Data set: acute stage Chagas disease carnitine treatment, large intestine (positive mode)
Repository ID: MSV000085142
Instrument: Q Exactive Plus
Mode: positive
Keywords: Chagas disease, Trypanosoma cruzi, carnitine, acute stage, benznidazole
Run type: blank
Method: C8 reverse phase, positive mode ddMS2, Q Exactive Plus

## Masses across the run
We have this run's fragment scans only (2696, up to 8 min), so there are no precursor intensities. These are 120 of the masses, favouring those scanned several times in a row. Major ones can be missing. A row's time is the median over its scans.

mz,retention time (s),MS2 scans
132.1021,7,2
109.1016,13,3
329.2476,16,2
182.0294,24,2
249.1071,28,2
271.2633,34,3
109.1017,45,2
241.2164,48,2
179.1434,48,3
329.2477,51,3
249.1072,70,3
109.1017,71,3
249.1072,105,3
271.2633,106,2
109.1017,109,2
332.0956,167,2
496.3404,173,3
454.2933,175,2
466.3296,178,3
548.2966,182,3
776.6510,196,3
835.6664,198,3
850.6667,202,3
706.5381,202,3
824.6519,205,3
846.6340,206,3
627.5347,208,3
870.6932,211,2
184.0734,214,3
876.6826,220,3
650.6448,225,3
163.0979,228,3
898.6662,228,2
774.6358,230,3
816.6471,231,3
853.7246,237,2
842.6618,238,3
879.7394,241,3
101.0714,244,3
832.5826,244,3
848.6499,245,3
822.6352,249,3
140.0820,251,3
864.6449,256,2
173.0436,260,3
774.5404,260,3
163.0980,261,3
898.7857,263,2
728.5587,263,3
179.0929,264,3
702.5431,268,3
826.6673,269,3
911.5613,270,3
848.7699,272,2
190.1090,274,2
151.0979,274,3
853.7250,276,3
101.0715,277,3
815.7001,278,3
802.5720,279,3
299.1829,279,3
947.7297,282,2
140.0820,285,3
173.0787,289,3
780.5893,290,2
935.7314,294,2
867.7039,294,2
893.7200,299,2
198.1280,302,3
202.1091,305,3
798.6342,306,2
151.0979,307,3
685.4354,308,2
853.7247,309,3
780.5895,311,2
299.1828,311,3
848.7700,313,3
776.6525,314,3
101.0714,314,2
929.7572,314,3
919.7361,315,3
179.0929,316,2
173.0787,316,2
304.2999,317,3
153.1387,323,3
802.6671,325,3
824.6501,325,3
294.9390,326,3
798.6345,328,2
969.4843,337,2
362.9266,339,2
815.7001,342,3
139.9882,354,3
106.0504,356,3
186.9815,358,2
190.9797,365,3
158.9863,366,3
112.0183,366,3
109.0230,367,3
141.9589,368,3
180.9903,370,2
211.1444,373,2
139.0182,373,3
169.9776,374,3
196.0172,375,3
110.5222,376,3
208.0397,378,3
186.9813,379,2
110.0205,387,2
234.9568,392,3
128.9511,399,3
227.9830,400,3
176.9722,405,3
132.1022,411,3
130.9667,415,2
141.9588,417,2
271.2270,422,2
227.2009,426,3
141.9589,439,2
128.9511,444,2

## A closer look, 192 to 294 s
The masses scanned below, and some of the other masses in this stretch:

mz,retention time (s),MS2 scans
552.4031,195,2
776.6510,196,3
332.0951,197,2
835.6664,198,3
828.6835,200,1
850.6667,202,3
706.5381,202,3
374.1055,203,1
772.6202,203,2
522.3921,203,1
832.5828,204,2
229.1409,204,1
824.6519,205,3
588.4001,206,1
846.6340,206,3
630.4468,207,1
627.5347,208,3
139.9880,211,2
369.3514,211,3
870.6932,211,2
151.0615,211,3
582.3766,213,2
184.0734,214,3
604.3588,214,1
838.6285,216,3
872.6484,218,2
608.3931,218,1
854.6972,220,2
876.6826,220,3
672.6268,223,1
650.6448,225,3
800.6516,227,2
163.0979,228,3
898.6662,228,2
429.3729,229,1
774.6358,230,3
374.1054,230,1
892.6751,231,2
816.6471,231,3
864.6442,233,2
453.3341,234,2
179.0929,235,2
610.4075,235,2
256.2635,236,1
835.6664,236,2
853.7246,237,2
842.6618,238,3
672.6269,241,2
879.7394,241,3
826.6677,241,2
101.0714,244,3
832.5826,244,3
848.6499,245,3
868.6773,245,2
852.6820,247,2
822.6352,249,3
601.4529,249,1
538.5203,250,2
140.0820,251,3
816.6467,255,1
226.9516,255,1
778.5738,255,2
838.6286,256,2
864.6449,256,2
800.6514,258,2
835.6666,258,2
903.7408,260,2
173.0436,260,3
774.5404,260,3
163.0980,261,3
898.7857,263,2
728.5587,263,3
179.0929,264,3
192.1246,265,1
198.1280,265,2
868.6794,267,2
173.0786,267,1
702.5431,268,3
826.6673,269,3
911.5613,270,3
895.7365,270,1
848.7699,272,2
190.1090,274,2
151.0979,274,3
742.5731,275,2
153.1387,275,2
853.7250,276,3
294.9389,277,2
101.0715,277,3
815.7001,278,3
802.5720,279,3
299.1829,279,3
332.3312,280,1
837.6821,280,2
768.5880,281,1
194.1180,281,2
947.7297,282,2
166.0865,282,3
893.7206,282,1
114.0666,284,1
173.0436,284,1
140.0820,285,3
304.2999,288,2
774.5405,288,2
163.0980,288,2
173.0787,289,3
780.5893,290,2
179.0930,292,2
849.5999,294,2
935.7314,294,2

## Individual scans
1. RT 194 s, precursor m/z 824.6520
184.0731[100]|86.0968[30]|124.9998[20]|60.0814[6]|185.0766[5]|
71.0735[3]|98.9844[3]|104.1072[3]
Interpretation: Lipid: PC O-40:4 (C48H90NO7P, [M+H]+).
Annotated peaks:
- m/z 60.0814 C3H10N+
- m/z 86.0968 C5H12N+
- m/z 124.9998 C2H6O4P+
- m/z 184.0731 C5H15NO4P+

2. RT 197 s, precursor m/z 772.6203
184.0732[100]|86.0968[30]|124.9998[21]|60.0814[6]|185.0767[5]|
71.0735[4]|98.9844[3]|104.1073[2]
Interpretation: [M+H]+ of PC O-36:2, C44H86NO7P (rule-based lipid annotation).
Annotated peaks:
- m/z 60.0814 C3H10N+
- m/z 86.0968 C5H12N+
- m/z 124.9998 C2H6O4P+
- m/z 184.0732 C5H15NO4P+

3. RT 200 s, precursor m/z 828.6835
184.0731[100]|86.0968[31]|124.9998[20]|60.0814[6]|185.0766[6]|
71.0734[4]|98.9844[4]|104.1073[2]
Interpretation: Level 3: PC O-40:2 | C48H94NO7P | [M+H]+. Only the total of carbons and double bonds is known.
Annotated peaks:
- m/z 60.0814 C3H10N+
- m/z 86.0968 C5H12N+
- m/z 124.9998 C2H6O4P+
- m/z 184.0731 C5H15NO4P+

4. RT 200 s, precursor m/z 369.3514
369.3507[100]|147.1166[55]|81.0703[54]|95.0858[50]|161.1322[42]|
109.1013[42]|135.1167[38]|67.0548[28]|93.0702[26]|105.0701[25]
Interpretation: Level 4: C27H45+.
Annotated peaks:
- m/z 67.0548 C5H7+
- m/z 81.0703 C6H9+
- m/z 93.0702 C7H9+
- m/z 95.0858 C7H11+
- m/z 105.0701 C8H9+
- m/z 109.1013 C8H13+
- m/z 135.1167 C10H15+
- m/z 147.1166 C11H15+
- m/z 161.1322 C12H17+
- m/z 369.3507 precursor

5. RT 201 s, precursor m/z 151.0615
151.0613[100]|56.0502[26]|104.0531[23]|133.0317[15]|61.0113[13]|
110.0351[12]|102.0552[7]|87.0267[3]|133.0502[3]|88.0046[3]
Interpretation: Ion formula C6H7N4O+; adduct and structure open.

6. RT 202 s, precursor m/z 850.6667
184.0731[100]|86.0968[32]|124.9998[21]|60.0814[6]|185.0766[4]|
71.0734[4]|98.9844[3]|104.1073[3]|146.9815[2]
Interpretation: Elutes with scan 3, and the two masses fit one molecule, C48H94NO7P, as [M+H]+ there and [M+Na]+ here. Without that clue: Probably PC O-42:5, C50H92NO7P, as [M+H]+.
Annotated peaks:
- m/z 60.0814 C3H10N+
- m/z 86.0968 C5H12N+
- m/z 124.9998 C2H6O4P+
- m/z 184.0731 C5H15NO4P+

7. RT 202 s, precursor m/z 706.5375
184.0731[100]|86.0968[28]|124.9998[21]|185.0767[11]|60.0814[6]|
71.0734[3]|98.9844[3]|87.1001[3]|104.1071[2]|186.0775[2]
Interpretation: phosphatidylcholine; PC 30:0; C38H76NO8P; [M+H]+.
Annotated peaks:
- m/z 60.0814 C3H10N+
- m/z 86.0968 C5H12N+
- m/z 124.9998 C2H6O4P+
- m/z 184.0731 C5H15NO4P+

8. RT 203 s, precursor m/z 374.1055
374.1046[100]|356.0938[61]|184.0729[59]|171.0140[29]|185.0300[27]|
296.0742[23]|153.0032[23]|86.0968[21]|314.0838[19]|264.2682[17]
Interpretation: Precursor loses C2H4O2 to 314.0838. Small ions: 86.0968 C5H12N+.

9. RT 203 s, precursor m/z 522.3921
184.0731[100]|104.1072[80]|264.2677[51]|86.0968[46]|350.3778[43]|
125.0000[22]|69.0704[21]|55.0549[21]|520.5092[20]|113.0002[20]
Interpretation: Tentatively the lipid LPC O-19:1 (C27H56NO6P, [M+H]+).
Annotated peaks:
- m/z 55.0549 C4H7+
- m/z 69.0704 C5H9+
- m/z 86.0968 C5H12N+
- m/z 104.1072 C5H14NO+
- m/z 113.0002 CH6O4P+
- m/z 125.0000 C2H6O4P+
- m/z 184.0731 C5H15NO4P+
- m/z 350.3778 C24H48N+

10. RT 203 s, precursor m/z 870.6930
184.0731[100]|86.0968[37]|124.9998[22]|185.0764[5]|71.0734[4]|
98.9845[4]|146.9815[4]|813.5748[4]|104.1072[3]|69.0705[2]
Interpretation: C50H97NO8P+; most likely C50H96NO8P as [M+H]+. No structure assigned. Likely class: Glycerophospholipids.
Annotated peaks:
- m/z 86.0968 C5H12N+
- m/z 98.9845 H4O4P+
- m/z 124.9998 C2H6O4P+
- m/z 184.0731 C5H15NO4P+

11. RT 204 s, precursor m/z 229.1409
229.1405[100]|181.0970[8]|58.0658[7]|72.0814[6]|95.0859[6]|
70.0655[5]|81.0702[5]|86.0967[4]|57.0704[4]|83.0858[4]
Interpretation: Small ions: 86.0967 C5H12N+, 70.0655 C4H8N+, 57.0704 C4H9+.

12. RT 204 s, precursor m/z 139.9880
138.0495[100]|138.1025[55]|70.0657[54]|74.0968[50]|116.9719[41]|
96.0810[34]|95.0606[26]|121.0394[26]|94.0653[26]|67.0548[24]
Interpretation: Unassigned.

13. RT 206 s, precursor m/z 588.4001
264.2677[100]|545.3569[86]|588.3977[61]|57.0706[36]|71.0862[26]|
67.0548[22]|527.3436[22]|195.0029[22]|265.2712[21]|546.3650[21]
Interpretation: Small ions: 71.0862 C5H11+, 67.0548 C5H7+, 57.0706 C4H9+.

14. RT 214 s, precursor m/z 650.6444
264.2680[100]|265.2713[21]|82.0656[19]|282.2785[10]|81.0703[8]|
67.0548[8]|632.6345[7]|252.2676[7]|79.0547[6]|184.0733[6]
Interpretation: Cer 18:1;O2/24:0, C42H83NO3, [M+H]+; ceramide by its class-specific fragments.
Annotated peaks:
- m/z 67.0548 C5H7+
- m/z 79.0547 C6H7+
- m/z 81.0703 C6H9+
- m/z 82.0656 C5H8N+
- m/z 632.6345 C42H82NO2+ (H2O lost)

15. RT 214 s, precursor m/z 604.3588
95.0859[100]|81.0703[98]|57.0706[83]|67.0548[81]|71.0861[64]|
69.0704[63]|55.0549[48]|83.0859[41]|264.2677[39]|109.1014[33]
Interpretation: Tentatively the lipid LPS 22:0 (C28H56NO9P, [M+Na]+). This ion alone may not settle the call.
Annotated peaks:
- m/z 55.0549 C4H7+
- m/z 57.0706 C4H9+
- m/z 67.0548 C5H7+
- m/z 69.0704 C5H9+
- m/z 71.0861 C5H11+
- m/z 81.0703 C6H9+
- m/z 83.0859 C6H11+
- m/z 95.0859 C7H11+
- m/z 109.1014 C8H13+
- m/z 264.2677 C16H35NNa+

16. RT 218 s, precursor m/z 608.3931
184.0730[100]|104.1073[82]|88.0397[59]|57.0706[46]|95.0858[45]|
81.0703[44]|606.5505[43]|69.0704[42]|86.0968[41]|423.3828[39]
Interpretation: Tentatively the lipid LPS 24:1 (C30H58NO9P, [M+H]+).
Annotated peaks:
- m/z 57.0706 C4H9+
- m/z 69.0704 C5H9+
- m/z 81.0703 C6H9+
- m/z 86.0968 C5H12N+
- m/z 88.0397 C3H6NO2+
- m/z 95.0858 C7H11+
- m/z 104.1073 C5H14NO+
- m/z 184.0730 C5H15NO4P+
- m/z 423.3828 C27H51O3+

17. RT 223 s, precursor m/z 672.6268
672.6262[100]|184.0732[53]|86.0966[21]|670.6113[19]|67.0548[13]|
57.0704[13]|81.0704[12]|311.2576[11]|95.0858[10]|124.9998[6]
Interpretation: Appears at about the same time as scan 14, and the two masses fit one molecule, C42H83NO3, as [M+H]+ there and [M+Na]+ here. From this scan alone: Small ions: 95.0858 C7H11+, 86.0966 C5H12N+, 81.0704 C6H9+, 67.0548 C5H7+, 57.0704 C4H9+.

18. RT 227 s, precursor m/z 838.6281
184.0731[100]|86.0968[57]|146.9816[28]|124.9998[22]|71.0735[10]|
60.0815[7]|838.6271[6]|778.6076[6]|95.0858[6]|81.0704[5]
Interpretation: Ion formula probably C46H90NNaO8P+. This ion alone may not settle the call.
Annotated peaks:
- m/z 60.0815 C3H10N+
- m/z 81.0704 C6H9+
- m/z 86.0968 C5H12N+
- m/z 95.0858 C7H11+
- m/z 146.9816 C2H5NaO4P+
- m/z 778.6076 C44H86NNaO6P+ (C2H4O2 lost)
- m/z 838.6271 precursor

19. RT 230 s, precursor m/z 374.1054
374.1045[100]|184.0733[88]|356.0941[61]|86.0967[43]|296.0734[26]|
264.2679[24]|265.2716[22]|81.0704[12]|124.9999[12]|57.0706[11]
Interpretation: Small ions: 86.0967 C5H12N+, 81.0704 C6H9+, 57.0706 C4H9+.

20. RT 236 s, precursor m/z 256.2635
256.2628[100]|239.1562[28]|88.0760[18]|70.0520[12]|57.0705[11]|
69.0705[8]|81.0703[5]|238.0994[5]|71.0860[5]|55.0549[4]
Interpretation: Ion formula C16H34NO+; adduct and structure open.
Annotated peaks:
- m/z 55.0549 C4H7+
- m/z 57.0705 C4H9+
- m/z 69.0705 C5H9+
- m/z 71.0860 C5H11+
- m/z 81.0703 C6H9+
- m/z 88.0760 C4H10NO+
- m/z 256.2628 precursor
Possible structures for C16H33NO [M+H]+ (probability):
- Palmitamide, CCCCCCCCCCCCCCCC(N)=O, p=0.22
- other, p=0.78

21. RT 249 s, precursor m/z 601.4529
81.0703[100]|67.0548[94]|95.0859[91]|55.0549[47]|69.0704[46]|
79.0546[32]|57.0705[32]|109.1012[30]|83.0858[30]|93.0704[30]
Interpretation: Small ions: 109.1012 C8H13+, 95.0859 C7H11+, 93.0704 C7H9+, 83.0858 C6H11+, 81.0703 C6H9+, 79.0546 C6H7+, 69.0704 C5H9+, 67.0548 C5H7+, 57.0705 C4H9+, 55.0549 C4H7+.

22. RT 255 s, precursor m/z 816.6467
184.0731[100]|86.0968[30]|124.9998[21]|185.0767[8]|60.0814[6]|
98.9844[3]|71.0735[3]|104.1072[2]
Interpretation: Lipid: PC 38:1 (C46H90NO8P, [M+H]+).
Annotated peaks:
- m/z 60.0814 C3H10N+
- m/z 86.0968 C5H12N+
- m/z 124.9998 C2H6O4P+
- m/z 184.0731 C5H15NO4P+

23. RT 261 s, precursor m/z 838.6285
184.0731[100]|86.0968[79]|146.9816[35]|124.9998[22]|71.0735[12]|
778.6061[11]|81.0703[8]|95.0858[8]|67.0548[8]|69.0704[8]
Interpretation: Elutes with scan 22, and the two masses fit one molecule, C46H90NO8P, as [M+H]+ there and [M+Na]+ here. So this ion is probably C46H90NNaO8P+.
Annotated peaks:
- m/z 67.0548 C5H7+
- m/z 69.0704 C5H9+
- m/z 81.0703 C6H9+
- m/z 86.0968 C5H12N+
- m/z 95.0858 C7H11+
- m/z 146.9816 C2H5NaO4P+

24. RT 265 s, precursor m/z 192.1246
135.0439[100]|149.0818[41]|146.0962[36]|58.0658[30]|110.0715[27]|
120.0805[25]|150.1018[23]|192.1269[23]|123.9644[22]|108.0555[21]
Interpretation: Ion formula C9H14N5+; adduct and structure open. This ion alone may not settle the call.
Annotated peaks:
- m/z 58.0658 C3H8N+
- m/z 108.0555 C5H6N3+ (C4H8N2 lost)
- m/z 110.0715 C5H8N3+ (C4H6N2 lost)
- m/z 149.0818 C7H9N4+ (C2H5N lost)
- m/z 192.1269 precursor

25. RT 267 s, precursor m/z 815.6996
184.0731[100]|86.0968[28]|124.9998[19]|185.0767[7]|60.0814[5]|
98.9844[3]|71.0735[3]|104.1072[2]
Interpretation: Lipid: SM 42:1;O2 (C47H95N2O6P, [M+H]+).
Annotated peaks:
- m/z 60.0814 C3H10N+
- m/z 86.0968 C5H12N+
- m/z 124.9998 C2H6O4P+
- m/z 184.0731 C5H15NO4P+

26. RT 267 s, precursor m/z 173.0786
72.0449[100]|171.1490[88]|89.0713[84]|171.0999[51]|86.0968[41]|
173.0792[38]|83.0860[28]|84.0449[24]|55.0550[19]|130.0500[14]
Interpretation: Small ions: 130.0500 C5H8NO3+.

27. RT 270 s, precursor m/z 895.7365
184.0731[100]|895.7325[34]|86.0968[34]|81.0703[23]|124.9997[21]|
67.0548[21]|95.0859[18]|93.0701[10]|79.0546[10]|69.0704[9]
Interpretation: Small ions: 95.0859 C7H11+, 93.0701 C7H9+, 86.0968 C5H12N+, 81.0703 C6H9+, 79.0546 C6H7+, 69.0704 C5H9+, 67.0548 C5H7+.

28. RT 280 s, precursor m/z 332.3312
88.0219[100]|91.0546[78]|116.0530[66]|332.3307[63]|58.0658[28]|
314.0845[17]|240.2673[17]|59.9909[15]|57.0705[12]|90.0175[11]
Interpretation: [M]+ of C23H42N; probably Benzyl-dimethyl-tetradecylammonium, CCCCCCCCCCCCCC[N+](C)(C)Cc1ccccc1 or a near isomer.

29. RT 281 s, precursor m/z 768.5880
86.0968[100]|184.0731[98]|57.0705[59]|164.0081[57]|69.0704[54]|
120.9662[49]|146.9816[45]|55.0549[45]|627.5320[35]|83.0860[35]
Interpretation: Ion formula probably C44H83NO7P+. A better scan would help confirm this.
Annotated peaks:
- m/z 55.0549 C4H7+
- m/z 57.0705 C4H9+
- m/z 69.0704 C5H9+
- m/z 83.0860 C6H11+
- m/z 86.0968 C5H12N+
- m/z 184.0731 C5H15NO4P+

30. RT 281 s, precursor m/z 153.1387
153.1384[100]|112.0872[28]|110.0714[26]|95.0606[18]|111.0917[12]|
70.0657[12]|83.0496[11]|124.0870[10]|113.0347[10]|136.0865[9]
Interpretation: Ion formula probably C9H17N2+.

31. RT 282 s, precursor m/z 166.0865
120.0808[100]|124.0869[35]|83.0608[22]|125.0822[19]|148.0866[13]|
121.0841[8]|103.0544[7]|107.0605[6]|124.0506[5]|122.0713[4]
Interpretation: Likely Phenylalanine, NC(Cc1ccccc1)C(=O)O (C9H11NO2, [M+H]+).
Annotated peaks:
- m/z 103.0544 C8H7+ (CH5NO2 lost)
- m/z 120.0808 C8H10N+ phenylalanine immonium
Possible structures for C9H11NO2 [M+H]+ (probability):
- Phenylalanine, NC(Cc1ccccc1)C(=O)O, p=0.87
- other, p=0.13

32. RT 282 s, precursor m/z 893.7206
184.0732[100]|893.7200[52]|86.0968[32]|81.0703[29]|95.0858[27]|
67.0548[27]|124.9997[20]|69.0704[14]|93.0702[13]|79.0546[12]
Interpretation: Small ions: 95.0858 C7H11+, 93.0702 C7H9+, 86.0968 C5H12N+, 81.0703 C6H9+, 79.0546 C6H7+, 69.0704 C5H9+, 67.0548 C5H7+.

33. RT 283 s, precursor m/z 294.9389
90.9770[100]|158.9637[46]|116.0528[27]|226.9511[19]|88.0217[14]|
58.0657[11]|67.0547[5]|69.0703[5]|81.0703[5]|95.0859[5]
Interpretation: Reads as salt cluster ion.

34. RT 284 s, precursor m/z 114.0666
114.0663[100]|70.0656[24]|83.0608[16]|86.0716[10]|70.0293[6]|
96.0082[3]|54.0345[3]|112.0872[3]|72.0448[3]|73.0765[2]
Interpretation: Ion formula C4H8N3O+; adduct and structure open.

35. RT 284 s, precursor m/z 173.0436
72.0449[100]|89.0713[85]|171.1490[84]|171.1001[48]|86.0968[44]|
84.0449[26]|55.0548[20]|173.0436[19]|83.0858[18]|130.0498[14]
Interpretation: Ion formula probably C6H6N4NaO+. This ion alone may not settle the call. Much of the strong signal is not assigned to this ion.

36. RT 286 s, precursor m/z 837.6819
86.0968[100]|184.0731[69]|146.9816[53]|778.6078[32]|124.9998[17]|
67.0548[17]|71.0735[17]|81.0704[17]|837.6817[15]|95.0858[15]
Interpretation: This mass peaks at the same time as that of scan 25, and the two masses fit one molecule, C47H95N2O6P, as [M+H]+ there and [M+Na]+ here. Probably SM 42:1;O2, C47H95N2O6P, as [M+Na]+. This ion alone may not settle the call.
Annotated peaks:
- m/z 67.0548 C5H7+
- m/z 81.0704 C6H9+
- m/z 86.0968 C5H12N+
- m/z 95.0858 C7H11+
- m/z 146.9816 C2H5NaO4P+
- m/z 778.6078 C44H86NNaO6P+ (C3H9N lost)
- m/z 837.6817 precursor

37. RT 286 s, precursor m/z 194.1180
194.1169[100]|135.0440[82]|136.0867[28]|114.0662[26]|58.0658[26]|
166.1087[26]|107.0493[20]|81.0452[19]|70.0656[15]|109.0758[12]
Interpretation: C11H16NO2+; most likely C11H15NO2 as [M+H]+. No structure assigned.

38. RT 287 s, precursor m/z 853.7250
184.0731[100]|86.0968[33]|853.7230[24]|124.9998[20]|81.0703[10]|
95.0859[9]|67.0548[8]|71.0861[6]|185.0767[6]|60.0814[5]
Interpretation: Small ions: 95.0859 C7H11+, 86.0968 C5H12N+, 81.0703 C6H9+, 71.0861 C5H11+, 67.0548 C5H7+, 60.0814 C3H10N+.

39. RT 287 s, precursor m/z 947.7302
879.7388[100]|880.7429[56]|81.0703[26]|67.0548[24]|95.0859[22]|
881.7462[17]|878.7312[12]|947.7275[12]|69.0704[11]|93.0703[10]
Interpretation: Small ions: 95.0859 C7H11+, 93.0703 C7H9+, 81.0703 C6H9+, 69.0704 C5H9+, 67.0548 C5H7+.

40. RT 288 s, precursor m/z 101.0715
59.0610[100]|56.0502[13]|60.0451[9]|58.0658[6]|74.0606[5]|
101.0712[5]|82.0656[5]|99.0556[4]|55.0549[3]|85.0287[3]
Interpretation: C4H9N2O+; most likely C4H8N2O as [M+H]+. No structure assigned.
Annotated peaks:
- m/z 56.0502 C3H6N+ (CH3NO lost)
- m/z 58.0658 C3H8N+ (HNCO lost)
- m/z 59.0610 C2H7N2+ (C2H2O lost)
- m/z 60.0451 C2H6NO+ (C2H3N lost)
- m/z 74.0606 C3H8NO+ (HCN lost)
- m/z 101.0712 precursor

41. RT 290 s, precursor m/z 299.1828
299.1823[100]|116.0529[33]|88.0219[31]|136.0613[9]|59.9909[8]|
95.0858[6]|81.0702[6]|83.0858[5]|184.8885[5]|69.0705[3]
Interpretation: Small ions: 95.0858 C7H11+, 83.0858 C6H11+, 81.0702 C6H9+, 69.0705 C5H9+.

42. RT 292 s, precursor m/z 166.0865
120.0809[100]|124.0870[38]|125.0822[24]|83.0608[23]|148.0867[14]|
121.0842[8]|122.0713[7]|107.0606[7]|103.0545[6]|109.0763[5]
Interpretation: Likely Phenylalanine, NC(Cc1ccccc1)C(=O)O (C9H11NO2, [M+H]+). Likely class: Carboxylic acids and derivatives.
Annotated peaks:
- m/z 103.0545 C8H7+ (CH5NO2 lost)
- m/z 120.0809 C8H10N+ phenylalanine immonium
Possible structures for C9H11NO2 [M+H]+ (probability):
- Phenylalanine, NC(Cc1ccccc1)C(=O)O, p=0.87
- other, p=0.13

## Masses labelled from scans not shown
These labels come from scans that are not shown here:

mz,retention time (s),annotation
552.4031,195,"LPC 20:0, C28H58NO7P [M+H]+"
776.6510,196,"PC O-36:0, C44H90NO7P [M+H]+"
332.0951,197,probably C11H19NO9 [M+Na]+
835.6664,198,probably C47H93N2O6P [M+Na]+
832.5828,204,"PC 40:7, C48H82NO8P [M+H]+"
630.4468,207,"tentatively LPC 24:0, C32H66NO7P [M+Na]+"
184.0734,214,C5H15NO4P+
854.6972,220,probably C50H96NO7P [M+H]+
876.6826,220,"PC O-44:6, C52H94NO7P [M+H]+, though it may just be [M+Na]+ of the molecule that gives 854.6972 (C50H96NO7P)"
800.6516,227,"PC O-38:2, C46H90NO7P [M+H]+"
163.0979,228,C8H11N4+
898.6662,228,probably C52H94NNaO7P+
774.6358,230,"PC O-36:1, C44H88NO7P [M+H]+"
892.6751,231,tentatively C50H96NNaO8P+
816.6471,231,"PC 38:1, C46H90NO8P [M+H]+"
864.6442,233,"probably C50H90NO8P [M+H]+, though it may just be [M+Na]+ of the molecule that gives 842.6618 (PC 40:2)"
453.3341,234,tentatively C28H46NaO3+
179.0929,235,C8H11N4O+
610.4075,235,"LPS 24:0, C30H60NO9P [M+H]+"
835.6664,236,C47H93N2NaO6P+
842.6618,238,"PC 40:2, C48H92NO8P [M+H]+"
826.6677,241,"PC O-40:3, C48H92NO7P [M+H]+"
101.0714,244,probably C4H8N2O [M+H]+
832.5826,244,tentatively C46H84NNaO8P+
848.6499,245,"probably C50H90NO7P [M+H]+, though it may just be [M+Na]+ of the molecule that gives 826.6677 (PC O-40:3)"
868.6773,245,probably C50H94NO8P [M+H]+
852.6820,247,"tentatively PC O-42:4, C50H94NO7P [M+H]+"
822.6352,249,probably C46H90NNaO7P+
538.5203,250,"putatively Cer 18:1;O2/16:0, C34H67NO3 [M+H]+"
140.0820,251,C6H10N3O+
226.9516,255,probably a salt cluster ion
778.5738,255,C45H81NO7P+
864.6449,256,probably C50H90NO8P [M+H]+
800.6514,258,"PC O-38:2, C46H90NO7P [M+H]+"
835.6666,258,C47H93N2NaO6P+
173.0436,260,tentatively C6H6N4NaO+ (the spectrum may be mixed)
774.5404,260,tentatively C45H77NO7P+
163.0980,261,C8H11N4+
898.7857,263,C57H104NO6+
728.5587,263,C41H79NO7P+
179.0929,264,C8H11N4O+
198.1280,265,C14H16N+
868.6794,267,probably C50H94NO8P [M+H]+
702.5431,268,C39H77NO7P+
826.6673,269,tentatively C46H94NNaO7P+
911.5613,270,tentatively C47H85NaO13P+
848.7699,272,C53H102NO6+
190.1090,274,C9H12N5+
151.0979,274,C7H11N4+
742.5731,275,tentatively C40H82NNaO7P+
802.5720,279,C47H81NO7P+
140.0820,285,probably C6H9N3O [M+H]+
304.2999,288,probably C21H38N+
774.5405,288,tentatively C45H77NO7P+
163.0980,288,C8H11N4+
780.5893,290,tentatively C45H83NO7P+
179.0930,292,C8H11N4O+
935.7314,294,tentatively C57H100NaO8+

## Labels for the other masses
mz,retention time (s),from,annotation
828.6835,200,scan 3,"PC O-40:2, C48H94NO7P [M+H]+"
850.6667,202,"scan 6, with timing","likely PC O-42:5, C50H92NO7P [M+H]+, though it may just be [M+Na]+ of the molecule that gives 828.6835 (PC O-40:2)"
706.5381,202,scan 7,"PC 30:0, C38H76NO8P [M+H]+"
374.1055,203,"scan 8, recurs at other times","unassigned (perhaps background, or a peak's tail)"
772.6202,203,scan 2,"PC O-36:2, C44H86NO7P [M+H]+"
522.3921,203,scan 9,"tentatively LPC O-19:1, C27H56NO6P [M+H]+"
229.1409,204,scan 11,unassigned
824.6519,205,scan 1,"PC O-40:4, C48H90NO7P [M+H]+"
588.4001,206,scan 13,unassigned
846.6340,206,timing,probably [M+Na]+ of the molecule that gives 824.6519 (PC O-40:4)
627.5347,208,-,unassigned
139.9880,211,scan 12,unassigned
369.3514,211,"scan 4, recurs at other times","C27H45+ (perhaps background, or a peak's tail)"
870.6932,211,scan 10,probably C50H96NO8P [M+H]+
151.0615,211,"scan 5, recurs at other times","probably C6H7N4O+ (perhaps background, or a peak's tail)"
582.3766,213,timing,probably [M+H]+ of the molecule that gives 604.3588 (tentatively LPS 22:0)
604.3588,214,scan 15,"tentatively LPS 22:0, C28H56NO9P [M+Na]+"
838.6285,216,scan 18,tentatively C46H90NNaO8P+
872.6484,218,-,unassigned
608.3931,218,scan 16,"tentatively LPS 24:1, C30H58NO9P [M+H]+"
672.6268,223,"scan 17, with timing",probably [M+Na]+ of the molecule that gives 650.6448 (Cer 18:1;O2/24:0)
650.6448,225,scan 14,"Cer 18:1;O2/24:0, C42H83NO3 [M+H]+"
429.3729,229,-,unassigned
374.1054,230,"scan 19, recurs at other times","unassigned (perhaps background, or a peak's tail)"
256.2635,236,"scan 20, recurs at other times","C16H34NO+ (perhaps background, or a peak's tail)"
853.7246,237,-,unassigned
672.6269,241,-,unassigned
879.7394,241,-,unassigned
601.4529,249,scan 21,unassigned
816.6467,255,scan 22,"PC 38:1, C46H90NO8P [M+H]+"
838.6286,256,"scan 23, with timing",probably [M+Na]+ of the molecule that gives 816.6467 (PC 38:1)
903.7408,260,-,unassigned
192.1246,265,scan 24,probably C9H14N5+
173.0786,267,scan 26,unassigned
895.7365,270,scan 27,unassigned
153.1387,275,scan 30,tentatively C9H17N2+
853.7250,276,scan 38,unassigned
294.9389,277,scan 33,probably a salt cluster ion
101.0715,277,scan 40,probably C4H8N2O [M+H]+
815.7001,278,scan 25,"SM 42:1;O2, C47H95N2O6P [M+H]+"
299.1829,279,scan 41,unassigned
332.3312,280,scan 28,"likely Benzyl-dimethyl-tetradecylammonium or an isomer, C23H42N [M]+, usually a lab contaminant"
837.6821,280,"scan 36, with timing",probably [M+Na]+ of the molecule that gives 815.7001 (SM 42:1;O2)
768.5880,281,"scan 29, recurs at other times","tentatively C44H83NO7P+ (perhaps background, or a peak's tail)"
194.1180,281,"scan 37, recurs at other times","probably C11H15NO2 [M+H]+ (perhaps background, or a peak's tail)"
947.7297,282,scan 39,unassigned
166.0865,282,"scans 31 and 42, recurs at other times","likely Phenylalanine, C9H11NO2 [M+H]+ (perhaps background, or a peak's tail)"
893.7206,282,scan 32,unassigned
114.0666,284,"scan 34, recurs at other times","probably C4H8N3O+ (perhaps background, or a peak's tail)"
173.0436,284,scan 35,tentatively C6H6N4NaO+ (the spectrum may be mixed)
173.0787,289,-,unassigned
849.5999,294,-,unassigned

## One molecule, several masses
- At 205 s, 2 masses probably come from one molecule, PC O-40:4 (C48H90NO7P): 824.6519 [M+H]+ and 846.6340 [M+Na]+.
- At 214 s, 2 masses probably come from one molecule, tentatively LPS 22:0 (C28H56NO9P): 604.3588 [M+Na]+ and 582.3766 [M+H]+.
- At 225 s, 2 masses probably come from one molecule, Cer 18:1;O2/24:0 (C42H83NO3): 650.6448 [M+H]+ and 672.6268 [M+Na]+.
- At 255 s, 2 masses probably come from one molecule, PC 38:1 (C46H90NO8P): 816.6467 [M+H]+ and 838.6286 [M+Na]+.
- At 278 s, 2 masses probably come from one molecule, SM 42:1;O2 (C47H95N2O6P): 815.7001 [M+H]+ and 837.6821 [M+Na]+.